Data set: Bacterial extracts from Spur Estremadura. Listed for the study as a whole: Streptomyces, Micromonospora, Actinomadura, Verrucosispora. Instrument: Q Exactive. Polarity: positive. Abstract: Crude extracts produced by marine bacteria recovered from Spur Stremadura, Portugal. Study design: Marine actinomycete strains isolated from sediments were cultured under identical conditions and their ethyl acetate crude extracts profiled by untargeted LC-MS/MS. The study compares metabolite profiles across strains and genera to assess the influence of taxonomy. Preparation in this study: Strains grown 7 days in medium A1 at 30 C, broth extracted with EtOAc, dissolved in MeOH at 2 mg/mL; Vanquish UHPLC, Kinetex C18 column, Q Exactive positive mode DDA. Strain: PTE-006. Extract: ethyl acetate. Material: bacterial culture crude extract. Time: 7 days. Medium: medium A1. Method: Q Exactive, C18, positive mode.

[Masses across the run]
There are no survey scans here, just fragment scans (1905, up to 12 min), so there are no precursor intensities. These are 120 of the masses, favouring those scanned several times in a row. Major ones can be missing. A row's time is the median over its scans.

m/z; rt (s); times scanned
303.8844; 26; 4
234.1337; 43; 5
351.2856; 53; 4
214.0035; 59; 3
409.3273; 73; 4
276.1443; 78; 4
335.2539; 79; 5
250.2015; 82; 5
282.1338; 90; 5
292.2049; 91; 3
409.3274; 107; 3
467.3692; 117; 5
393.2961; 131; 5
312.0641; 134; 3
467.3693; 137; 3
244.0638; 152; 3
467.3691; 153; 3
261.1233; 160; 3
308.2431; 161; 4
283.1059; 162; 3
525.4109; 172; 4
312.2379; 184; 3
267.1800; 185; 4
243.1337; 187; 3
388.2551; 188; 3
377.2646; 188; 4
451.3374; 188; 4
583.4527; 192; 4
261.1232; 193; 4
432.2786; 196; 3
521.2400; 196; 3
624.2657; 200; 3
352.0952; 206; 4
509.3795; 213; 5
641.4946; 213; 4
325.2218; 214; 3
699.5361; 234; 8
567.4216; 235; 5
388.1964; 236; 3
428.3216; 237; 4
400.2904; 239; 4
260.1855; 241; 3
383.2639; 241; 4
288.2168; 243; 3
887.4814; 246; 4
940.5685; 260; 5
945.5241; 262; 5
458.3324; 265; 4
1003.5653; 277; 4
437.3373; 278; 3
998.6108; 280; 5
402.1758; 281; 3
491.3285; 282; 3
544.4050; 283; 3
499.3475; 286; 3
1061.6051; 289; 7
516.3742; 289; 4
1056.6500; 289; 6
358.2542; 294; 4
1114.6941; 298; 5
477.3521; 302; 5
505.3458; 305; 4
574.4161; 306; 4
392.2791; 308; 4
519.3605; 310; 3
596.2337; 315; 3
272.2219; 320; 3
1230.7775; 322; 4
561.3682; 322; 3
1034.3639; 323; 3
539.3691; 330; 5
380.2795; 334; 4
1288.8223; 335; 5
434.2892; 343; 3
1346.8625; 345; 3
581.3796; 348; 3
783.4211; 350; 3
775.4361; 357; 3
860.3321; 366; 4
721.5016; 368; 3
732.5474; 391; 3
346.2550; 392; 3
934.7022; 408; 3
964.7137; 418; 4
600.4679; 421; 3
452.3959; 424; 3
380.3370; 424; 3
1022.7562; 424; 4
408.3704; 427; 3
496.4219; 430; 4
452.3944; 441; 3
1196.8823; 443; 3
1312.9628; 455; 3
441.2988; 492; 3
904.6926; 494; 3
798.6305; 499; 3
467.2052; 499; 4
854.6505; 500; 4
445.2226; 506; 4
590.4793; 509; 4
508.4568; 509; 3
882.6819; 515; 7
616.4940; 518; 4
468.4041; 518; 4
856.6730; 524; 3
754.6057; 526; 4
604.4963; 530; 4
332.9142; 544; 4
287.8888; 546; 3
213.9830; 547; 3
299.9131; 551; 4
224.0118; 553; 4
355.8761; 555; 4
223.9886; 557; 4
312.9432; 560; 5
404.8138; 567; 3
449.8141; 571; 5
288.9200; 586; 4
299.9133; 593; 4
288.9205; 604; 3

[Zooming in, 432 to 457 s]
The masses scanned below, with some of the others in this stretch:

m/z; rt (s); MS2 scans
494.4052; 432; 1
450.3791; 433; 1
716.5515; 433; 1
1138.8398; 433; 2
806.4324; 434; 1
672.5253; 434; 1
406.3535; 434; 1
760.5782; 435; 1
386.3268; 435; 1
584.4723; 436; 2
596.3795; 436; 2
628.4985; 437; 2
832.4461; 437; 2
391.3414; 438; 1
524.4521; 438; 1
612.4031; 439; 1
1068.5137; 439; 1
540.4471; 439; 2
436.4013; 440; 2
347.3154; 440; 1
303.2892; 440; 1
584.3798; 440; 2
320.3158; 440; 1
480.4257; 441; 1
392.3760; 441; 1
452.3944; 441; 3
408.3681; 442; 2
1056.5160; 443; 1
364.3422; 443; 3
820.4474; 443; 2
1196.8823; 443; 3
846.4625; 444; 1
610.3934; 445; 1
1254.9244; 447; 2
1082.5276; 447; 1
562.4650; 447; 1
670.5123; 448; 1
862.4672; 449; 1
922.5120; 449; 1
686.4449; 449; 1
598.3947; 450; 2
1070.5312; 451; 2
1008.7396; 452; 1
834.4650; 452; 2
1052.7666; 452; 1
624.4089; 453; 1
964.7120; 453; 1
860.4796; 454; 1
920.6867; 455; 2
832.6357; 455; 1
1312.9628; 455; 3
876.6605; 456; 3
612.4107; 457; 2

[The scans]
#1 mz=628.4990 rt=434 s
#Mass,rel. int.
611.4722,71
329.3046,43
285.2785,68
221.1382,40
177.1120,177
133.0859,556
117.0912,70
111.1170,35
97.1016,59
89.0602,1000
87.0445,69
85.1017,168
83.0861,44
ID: Level 3: related to the [M+NH4]+ ion of Polidocanol, CCCCCCCCCCCCOCCOCCOCCOCCOCCOCCOCCOCCOCCO, with +C2H4 (+28.0313 Da). Formula C32H66O10, [M+NH4]+. Reads as C2H4 more (chain two carbons longer, or two methyls).
Peaks:
83.0861 C6H11+
85.1017 C6H13+
87.0445 C4H7O2+
89.0602 C4H9O2+
97.1016 C7H13+
111.1170 C8H15+
117.0912 C6H13O2+
133.0859 C6H13O3+
177.1120 C8H17O4+
221.1382 C10H21O5+
285.2785 C18H37O2+
329.3046 C20H41O3+
611.4722 C32H67O10+ (loss of NH3)

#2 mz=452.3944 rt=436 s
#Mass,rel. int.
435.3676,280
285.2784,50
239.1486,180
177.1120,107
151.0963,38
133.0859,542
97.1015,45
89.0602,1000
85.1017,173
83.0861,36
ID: Tentatively CCCCCCCCCCCCCCOCCOCCOCCOCCOCCO or a related isomer (C24H50O6, [M+NH4]+). Class: Organooxygen compounds.
Peaks:
85.1017 C6H13+
97.1015 C7H13+
239.1486 C10H23O6+
435.3676 C24H51O6+ (loss of NH3)

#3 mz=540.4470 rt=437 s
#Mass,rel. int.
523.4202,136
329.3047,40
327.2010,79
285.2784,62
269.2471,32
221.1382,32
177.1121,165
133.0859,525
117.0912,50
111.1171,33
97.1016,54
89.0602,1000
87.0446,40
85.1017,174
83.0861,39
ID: Tentatively CCCCCCCCCCCCCCOCCOCCOCCOCCOCCOCCOCCO or a related isomer (C28H58O8, [M+NH4]+). Class: Organooxygen compounds.
Peaks:
85.1017 C6H13+
87.0446 C4H7O2+
97.1016 C7H13+
117.0912 C6H13O2+
285.2784 C18H37O2+
327.2010 C14H31O8+
523.4202 C28H59O8+ (loss of NH3)

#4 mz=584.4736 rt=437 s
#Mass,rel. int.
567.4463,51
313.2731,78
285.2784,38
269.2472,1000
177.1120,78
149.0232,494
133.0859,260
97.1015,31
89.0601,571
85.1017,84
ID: Ion formula probably C30H66NO9+. The call may need more than this one scan.
Candidates for C30H62O9 [M+NH4]+, with the chance of each:
12% CCCCCCCCCCOCC(C)OCC(C)OCC(C)OCC(C)OCCOCCOCCOCCO (in silico)
88% other
Peaks:
85.1017 C6H13+
89.0601 C4H9O2+
133.0859 C6H13O3+
149.0232 C8H5O3+
177.1120 C8H17O4+
269.2472 C17H33O2+
313.2731 C19H37O3+
567.4463 C30H63O9+ (loss of NH3)

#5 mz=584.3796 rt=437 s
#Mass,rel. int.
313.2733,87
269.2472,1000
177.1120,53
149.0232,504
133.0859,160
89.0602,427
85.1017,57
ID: Small ions: 133.0859 C6H13O3+, 89.0602 C4H9O2+, 85.1017 C6H13+. Possible markers: 133.0859 (polyethylene glycol unit), 89.0602 (polyethylene glycol unit).

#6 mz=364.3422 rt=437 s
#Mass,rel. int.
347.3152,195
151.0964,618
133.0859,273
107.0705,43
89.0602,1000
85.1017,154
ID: Tentatively 2-[2-(2-tetradecoxyethoxy)ethoxy]ethanol, CCCCCCCCCCCCCCOCCOCCOCCO or a related isomer (C20H42O4, [M+NH4]+). Class: Organooxygen compounds.
Peaks:
85.1017 C6H13+
107.0705 C4H11O3+
151.0964 C6H15O4+
347.3152 C20H43O4+ (loss of NH3)

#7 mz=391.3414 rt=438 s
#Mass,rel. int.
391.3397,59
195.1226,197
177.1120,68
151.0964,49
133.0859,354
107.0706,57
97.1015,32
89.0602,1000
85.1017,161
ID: Ion formula C22H47O5+; adduct and structure open. Class: Organooxygen compounds.
Peaks:
85.1017 C6H13+
107.0706 C4H11O3+
151.0964 C6H15O4+
195.1226 C8H19O5+
391.3397 C22H47O5+ (precursor)

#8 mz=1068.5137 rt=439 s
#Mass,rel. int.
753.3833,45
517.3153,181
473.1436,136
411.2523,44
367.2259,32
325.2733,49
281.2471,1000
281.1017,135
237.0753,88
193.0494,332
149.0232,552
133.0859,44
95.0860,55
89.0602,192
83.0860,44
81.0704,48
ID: Small ions: 95.0860 C7H11+, 89.0602 C4H9O2+. Possible markers: 89.0602 (polyethylene glycol unit).

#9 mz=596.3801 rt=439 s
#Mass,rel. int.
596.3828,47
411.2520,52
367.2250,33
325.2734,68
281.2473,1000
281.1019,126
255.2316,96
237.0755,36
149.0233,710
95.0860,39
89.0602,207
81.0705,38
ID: Formula candidates: C32H54NO9+ 0.70. If right, neutral C32H50O9, [M+NH4]+. If C32H54NO9+: assigned ions: 325.2734 C20H37O3+, 281.2473 C18H33O2+, 281.1019 C14H17O6+, 255.2316 C16H31O2+, 149.0233 C8H5O3+.

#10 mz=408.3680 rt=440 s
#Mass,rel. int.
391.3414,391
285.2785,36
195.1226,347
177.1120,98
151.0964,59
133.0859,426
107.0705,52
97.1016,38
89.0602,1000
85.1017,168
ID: Tentatively 2-[2-[2-(2-tetradecoxyethoxy)ethoxy]ethoxy]ethanol, CCCCCCCCCCCCCCOCCOCCOCCOCCO or a related isomer (C22H46O5, [M+NH4]+). Class: Organooxygen compounds.
Peaks:
85.1017 C6H13+
107.0705 C4H11O3+
151.0964 C6H15O4+
195.1226 C8H19O5+
391.3414 C22H47O5+ (loss of NH3)

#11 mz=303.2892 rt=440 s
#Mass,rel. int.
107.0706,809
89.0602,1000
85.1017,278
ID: Ion formula C18H39O3+; adduct and structure open.
Peaks:
85.1017 C6H13+
107.0706 C4H11O3+

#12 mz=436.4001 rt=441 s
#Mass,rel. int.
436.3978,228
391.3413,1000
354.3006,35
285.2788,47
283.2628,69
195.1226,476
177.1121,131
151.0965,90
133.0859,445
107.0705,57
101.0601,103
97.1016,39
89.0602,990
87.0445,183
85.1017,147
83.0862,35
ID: Tentatively 2-[2-[2-(2-hexadecoxyethoxy)ethoxy]ethoxy]ethanol, CCCCCCCCCCCCCCCCOCCOCCOCCOCCO or a related isomer (C24H50O5, [M+NH4]+). Class: Organooxygen compounds.
Peaks:
85.1017 C6H13+
87.0445 C4H7O2+
101.0601 C5H9O2+
107.0705 C4H11O3+
151.0965 C6H15O4+
195.1226 C8H19O5+
391.3413 C22H47O5+ (loss of C2H7N)
436.3978 C24H54NO5+ (precursor)

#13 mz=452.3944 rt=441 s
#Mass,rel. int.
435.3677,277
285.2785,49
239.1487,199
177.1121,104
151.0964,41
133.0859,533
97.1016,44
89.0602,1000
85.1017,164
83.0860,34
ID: Tentatively CCCCCCCCCCCCCCOCCOCCOCCOCCOCCO or a related isomer (C24H50O6, [M+NH4]+). Class: Organooxygen compounds.
Peaks:
85.1017 C6H13+
97.1016 C7H13+
151.0964 C6H15O4+
239.1487 C10H23O6+
435.3677 C24H51O6+ (loss of NH3)

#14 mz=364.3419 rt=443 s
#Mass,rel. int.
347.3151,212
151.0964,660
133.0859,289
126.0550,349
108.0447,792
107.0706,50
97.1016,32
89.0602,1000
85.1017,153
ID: Tentatively 2-[2-(2-tetradecoxyethoxy)ethoxy]ethanol, CCCCCCCCCCCCCCOCCOCCOCCO or a related isomer (C20H42O4, [M+NH4]+). Class: Organooxygen compounds.
Peaks:
85.1017 C6H13+
107.0706 C4H11O3+
151.0964 C6H15O4+
347.3151 C20H43O4+ (loss of NH3)

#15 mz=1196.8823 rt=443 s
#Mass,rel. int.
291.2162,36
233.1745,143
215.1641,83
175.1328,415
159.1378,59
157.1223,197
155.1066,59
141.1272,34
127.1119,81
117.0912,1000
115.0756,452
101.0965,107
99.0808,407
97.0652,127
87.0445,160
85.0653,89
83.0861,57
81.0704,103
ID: Tentatively CC(O)COC(C)COC(C)COC(C)COC(C)COC(C)COC(C)COC(C)COC(C)COC(C)COC(C)COC(C)COC(C)COC(C)COC(C)COC(C)COC(C)COC(C)COC(C)COC(C)CO (C60H122O21, [M+NH4]+).
Candidates for C60H122O21 [M+NH4]+, with the chance of each:
65% CC(O)COC(C)COC(C)COC(C)COC(C)COC(C)COC(C)COC(C)COC(C)COC(C)COC(C)COC(C)COC(C)COC(C)COC(C)COC(C)COC(C)COC(C)COC(C)COC(C)CO
35% other
Peaks:
81.0704 C6H9+
83.0861 C6H11+
85.0653 C5H9O+
87.0445 C4H7O2+
97.0652 C6H9O+
99.0808 C6H11O+
101.0965 C6H13O+
115.0756 C6H11O2+
117.0912 C6H13O2+
127.1119 C8H15O+
155.1066 C9H15O2+
157.1223 C9H17O2+
159.1378 C9H19O2+
175.1328 C9H19O3+
215.1641 C12H23O3+
233.1745 C12H25O4+

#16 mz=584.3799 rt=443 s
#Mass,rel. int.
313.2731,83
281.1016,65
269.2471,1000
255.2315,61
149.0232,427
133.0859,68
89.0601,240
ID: Small ions: 133.0859 C6H13O3+, 89.0601 C4H9O2+. Possible markers: 89.0601 (polyethylene glycol unit).

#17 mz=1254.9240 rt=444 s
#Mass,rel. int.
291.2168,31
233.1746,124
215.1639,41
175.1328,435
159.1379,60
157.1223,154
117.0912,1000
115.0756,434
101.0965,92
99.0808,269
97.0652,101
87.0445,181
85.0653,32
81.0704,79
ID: [M+NH4]+ of C63H128O22, probably CC(O)COC(C)COC(C)COC(C)COC(C)COC(C)COC(C)COC(C)COC(C)COC(C)COC(C)COC(C)COC(C)COC(C)COC(C)COC(C)COC(C)COC(C)COC(C)COC(C)COC(C)CO.
Candidates for C63H128O22 [M+NH4]+, with the chance of each:
76% CC(O)COC(C)COC(C)COC(C)COC(C)COC(C)COC(C)COC(C)COC(C)COC(C)COC(C)COC(C)COC(C)COC(C)COC(C)COC(C)COC(C)COC(C)COC(C)COC(C)COC(C)CO
24% other
Peaks:
81.0704 C6H9+
87.0445 C4H7O2+
97.0652 C6H9O+
99.0808 C6H11O+
101.0965 C6H13O+
115.0756 C6H11O2+
117.0912 C6H13O2+
157.1223 C9H17O2+
159.1379 C9H19O2+
175.1328 C9H19O3+
215.1639 C12H23O3+
233.1746 C12H25O4+

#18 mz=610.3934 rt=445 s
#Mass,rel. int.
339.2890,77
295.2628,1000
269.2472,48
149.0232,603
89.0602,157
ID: Small ions: 89.0602 C4H9O2+. Possible markers: 89.0602 (polyethylene glycol unit). Formula candidates: C33H56NO9+ 0.36.

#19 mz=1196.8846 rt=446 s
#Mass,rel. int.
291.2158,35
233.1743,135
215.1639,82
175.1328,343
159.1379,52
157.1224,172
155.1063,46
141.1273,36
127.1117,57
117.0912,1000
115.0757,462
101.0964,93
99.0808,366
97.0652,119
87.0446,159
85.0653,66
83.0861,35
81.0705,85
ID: Tentatively CC(O)COC(C)COC(C)COC(C)COC(C)COC(C)COC(C)COC(C)COC(C)COC(C)COC(C)COC(C)COC(C)COC(C)COC(C)COC(C)COC(C)COC(C)COC(C)COC(C)CO (C60H122O21, [M+NH4]+).
Candidates for C60H122O21 [M+NH4]+, with the chance of each:
65% CC(O)COC(C)COC(C)COC(C)COC(C)COC(C)COC(C)COC(C)COC(C)COC(C)COC(C)COC(C)COC(C)COC(C)COC(C)COC(C)COC(C)COC(C)COC(C)COC(C)CO
35% other
Peaks:
81.0705 C6H9+
85.0653 C5H9O+
87.0446 C4H7O2+
97.0652 C6H9O+
99.0808 C6H11O+
101.0964 C6H13O+
115.0757 C6H11O2+
117.0912 C6H13O2+
127.1117 C8H15O+
155.1063 C9H15O2+
157.1224 C9H17O2+
159.1379 C9H19O2+
175.1328 C9H19O3+
215.1639 C12H23O3+
233.1743 C12H25O4+

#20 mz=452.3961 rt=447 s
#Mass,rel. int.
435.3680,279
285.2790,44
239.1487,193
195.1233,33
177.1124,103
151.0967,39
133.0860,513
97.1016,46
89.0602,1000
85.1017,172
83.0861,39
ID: Tentatively CCCCCCCCCCCCCCOCCOCCOCCOCCOCCO or a related isomer (C24H50O6, [M+NH4]+). Class: Organooxygen compounds.
Peaks:
85.1017 C6H13+
97.1016 C7H13+
239.1487 C10H23O6+
435.3680 C24H51O6+ (loss of NH3)

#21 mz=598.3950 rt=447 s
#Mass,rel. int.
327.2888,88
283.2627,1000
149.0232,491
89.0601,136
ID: C32H56NO9+; most likely C32H52O9 as [M+NH4]+. No structure assigned. Class: Benzene and substituted derivatives.
Candidates for C32H52O9 [M+NH4]+, with the chance of each:
16% CCCCCCCCCCCCCCCC(=O)OCCOCCOC(=O)c1ccccc1C(=O)OCCOCCO (in silico)
84% other
Peaks:
149.0232 C8H5O3+
283.2627 C18H35O2+
327.2888 C20H39O3+

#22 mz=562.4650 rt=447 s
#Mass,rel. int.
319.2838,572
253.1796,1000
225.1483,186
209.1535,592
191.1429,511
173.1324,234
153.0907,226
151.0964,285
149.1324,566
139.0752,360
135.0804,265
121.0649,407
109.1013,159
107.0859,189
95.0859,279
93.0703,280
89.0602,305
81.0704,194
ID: Small ions: 173.1324 C13H17+, 149.1324 C11H17+, 135.0804 C9H11O+, 121.0649 C8H9O+, 109.1013 C8H13+, 107.0859 C8H11+, 95.0859 C7H11+, 93.0703 C7H9+, 89.0602 C4H9O2+, 81.0704 C6H9+. Possible markers: 89.0602 (polyethylene glycol unit).

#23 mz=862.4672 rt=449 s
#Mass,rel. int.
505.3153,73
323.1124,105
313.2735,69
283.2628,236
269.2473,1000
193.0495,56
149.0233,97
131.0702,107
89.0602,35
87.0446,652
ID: Small ions: 131.0702 C6H11O3+, 87.0446 C4H7O2+.

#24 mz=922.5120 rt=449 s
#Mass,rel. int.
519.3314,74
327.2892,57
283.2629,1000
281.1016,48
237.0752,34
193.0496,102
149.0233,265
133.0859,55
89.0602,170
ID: Small ions: 133.0859 C6H13O3+, 89.0602 C4H9O2+. Possible markers: 89.0602 (polyethylene glycol unit).

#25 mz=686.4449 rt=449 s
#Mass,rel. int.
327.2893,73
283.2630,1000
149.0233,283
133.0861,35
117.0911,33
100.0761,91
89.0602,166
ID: Small ions: 100.0761 C5H10NO+, 89.0602 C4H9O2+. Possible markers: 89.0602 (polyethylene glycol unit). Formula candidates: C36H64NO11+ 0.23.

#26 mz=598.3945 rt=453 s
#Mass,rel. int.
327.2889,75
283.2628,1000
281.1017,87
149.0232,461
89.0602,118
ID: C32H56NO9+; most likely C32H52O9 as [M+NH4]+. No structure assigned. Class: Benzene and substituted derivatives.
Candidates for C32H52O9 [M+NH4]+, with the chance of each:
16% CCCCCCCCCCCCCCCC(=O)OCCOCCOC(=O)c1ccccc1C(=O)OCCOCCO (in silico)
84% other
Peaks:
149.0232 C8H5O3+
281.1017 C14H17O6+
283.2628 C18H35O2+
327.2889 C20H39O3+

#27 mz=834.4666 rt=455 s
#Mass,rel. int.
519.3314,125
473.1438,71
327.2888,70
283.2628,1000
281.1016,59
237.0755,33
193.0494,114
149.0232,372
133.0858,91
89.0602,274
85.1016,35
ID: Small ions: 133.0858 C6H13O3+, 89.0602 C4H9O2+. Possible markers: 89.0602 (polyethylene glycol unit).

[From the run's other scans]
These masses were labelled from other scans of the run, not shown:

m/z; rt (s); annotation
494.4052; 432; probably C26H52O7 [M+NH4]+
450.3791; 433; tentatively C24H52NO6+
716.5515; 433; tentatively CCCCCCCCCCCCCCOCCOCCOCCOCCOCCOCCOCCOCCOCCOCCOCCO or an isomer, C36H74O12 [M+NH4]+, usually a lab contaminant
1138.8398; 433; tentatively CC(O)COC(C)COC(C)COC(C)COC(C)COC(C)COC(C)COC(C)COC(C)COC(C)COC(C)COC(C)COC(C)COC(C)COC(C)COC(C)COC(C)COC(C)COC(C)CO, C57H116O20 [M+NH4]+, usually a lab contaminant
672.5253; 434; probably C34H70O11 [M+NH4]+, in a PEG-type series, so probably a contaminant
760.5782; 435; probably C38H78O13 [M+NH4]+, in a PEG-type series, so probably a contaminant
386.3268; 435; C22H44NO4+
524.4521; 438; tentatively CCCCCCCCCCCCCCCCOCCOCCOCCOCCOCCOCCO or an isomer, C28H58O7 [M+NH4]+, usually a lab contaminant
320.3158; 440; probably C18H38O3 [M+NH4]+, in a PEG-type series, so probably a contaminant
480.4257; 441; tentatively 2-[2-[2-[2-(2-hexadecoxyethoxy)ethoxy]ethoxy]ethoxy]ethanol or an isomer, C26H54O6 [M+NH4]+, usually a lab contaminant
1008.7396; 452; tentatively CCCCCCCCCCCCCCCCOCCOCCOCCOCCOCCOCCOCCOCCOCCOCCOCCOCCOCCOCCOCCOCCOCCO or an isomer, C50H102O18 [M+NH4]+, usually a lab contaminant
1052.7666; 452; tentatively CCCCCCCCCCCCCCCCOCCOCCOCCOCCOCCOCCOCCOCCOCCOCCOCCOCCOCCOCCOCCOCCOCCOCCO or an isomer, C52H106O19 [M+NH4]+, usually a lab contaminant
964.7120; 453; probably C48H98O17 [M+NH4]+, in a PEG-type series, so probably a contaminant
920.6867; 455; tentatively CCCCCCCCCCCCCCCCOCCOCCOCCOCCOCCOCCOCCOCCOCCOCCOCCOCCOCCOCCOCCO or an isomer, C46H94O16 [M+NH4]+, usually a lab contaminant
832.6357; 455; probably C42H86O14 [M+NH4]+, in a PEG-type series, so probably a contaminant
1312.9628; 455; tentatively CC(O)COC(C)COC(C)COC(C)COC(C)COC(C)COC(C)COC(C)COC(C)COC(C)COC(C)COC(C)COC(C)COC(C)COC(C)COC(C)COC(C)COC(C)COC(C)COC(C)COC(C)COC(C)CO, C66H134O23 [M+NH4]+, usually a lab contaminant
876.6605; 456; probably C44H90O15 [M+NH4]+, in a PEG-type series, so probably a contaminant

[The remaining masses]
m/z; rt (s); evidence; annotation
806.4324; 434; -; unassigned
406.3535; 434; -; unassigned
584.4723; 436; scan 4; tentatively C30H66NO9+, in a PEG-type series, so probably a contaminant
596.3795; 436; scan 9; unassigned
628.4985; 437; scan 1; probably C32H66O10 [M+NH4]+, in a PEG-type series, so probably a contaminant
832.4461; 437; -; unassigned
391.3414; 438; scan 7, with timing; probably [M+H]+ of the molecule that gives 408.3681 (C22H46O5), usually a lab contaminant
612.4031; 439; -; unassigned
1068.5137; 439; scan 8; unassigned
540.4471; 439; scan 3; tentatively CCCCCCCCCCCCCCOCCOCCOCCOCCOCCOCCOCCO or an isomer, C28H58O8 [M+NH4]+, usually a lab contaminant
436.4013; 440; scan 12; tentatively 2-[2-[2-(2-hexadecoxyethoxy)ethoxy]ethoxy]ethanol or an isomer, C24H50O5 [M+NH4]+, usually a lab contaminant
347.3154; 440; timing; probably [M+H]+ of the molecule that gives 364.3422 (tentatively 2-[2-(2-tetradecoxyethoxy)ethoxy]ethanol or an isomer), usually a lab contaminant
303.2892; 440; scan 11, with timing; probably [M+H]+ of the molecule that gives 320.3158 (C18H38O3), in a PEG-type series, so probably a contaminant
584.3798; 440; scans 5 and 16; unassigned
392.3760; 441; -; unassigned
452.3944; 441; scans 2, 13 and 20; tentatively CCCCCCCCCCCCCCOCCOCCOCCOCCOCCO or an isomer, C24H50O6 [M+NH4]+, usually a lab contaminant
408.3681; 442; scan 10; tentatively 2-[2-[2-(2-tetradecoxyethoxy)ethoxy]ethoxy]ethanol or an isomer, C22H46O5 [M+NH4]+, usually a lab contaminant
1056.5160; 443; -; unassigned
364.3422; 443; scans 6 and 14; tentatively 2-[2-(2-tetradecoxyethoxy)ethoxy]ethanol or an isomer, C20H42O4 [M+NH4]+, usually a lab contaminant
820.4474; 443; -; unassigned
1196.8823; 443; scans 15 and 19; tentatively CC(O)COC(C)COC(C)COC(C)COC(C)COC(C)COC(C)COC(C)COC(C)COC(C)COC(C)COC(C)COC(C)COC(C)COC(C)COC(C)COC(C)COC(C)COC(C)COC(C)CO, C60H122O21 [M+NH4]+, usually a lab contaminant
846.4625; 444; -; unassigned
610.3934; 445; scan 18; unassigned
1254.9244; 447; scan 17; likely CC(O)COC(C)COC(C)COC(C)COC(C)COC(C)COC(C)COC(C)COC(C)COC(C)COC(C)COC(C)COC(C)COC(C)COC(C)COC(C)COC(C)COC(C)COC(C)COC(C)COC(C)CO, C63H128O22 [M+NH4]+, usually a lab contaminant
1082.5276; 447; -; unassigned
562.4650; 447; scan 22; unassigned
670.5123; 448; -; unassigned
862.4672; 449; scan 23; unassigned
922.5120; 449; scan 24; unassigned
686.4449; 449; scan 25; unassigned
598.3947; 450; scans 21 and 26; probably C32H52O9 [M+NH4]+
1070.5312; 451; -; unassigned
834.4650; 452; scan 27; unassigned
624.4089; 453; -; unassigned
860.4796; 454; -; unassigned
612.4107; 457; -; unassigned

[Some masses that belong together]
- At 440 s, 2 masses probably come from one molecule, C18H38O3, in a PEG-type series, so probably a contaminant: 320.3158 [M+NH4]+ and 303.2892 [M+H]+.
- At 442 s, 2 masses probably come from one molecule, tentatively 2-[2-[2-(2-tetradecoxyethoxy)ethoxy]ethoxy]ethanol or an isomer (C22H46O5), usually a lab contaminant: 408.3681 [M+NH4]+ and 391.3414 [M+H]+.
- At 443 s, 2 masses probably come from one molecule, tentatively 2-[2-(2-tetradecoxyethoxy)ethoxy]ethanol or an isomer (C20H42O4), usually a lab contaminant: 364.3422 [M+NH4]+ and 347.3154 [M+H]+.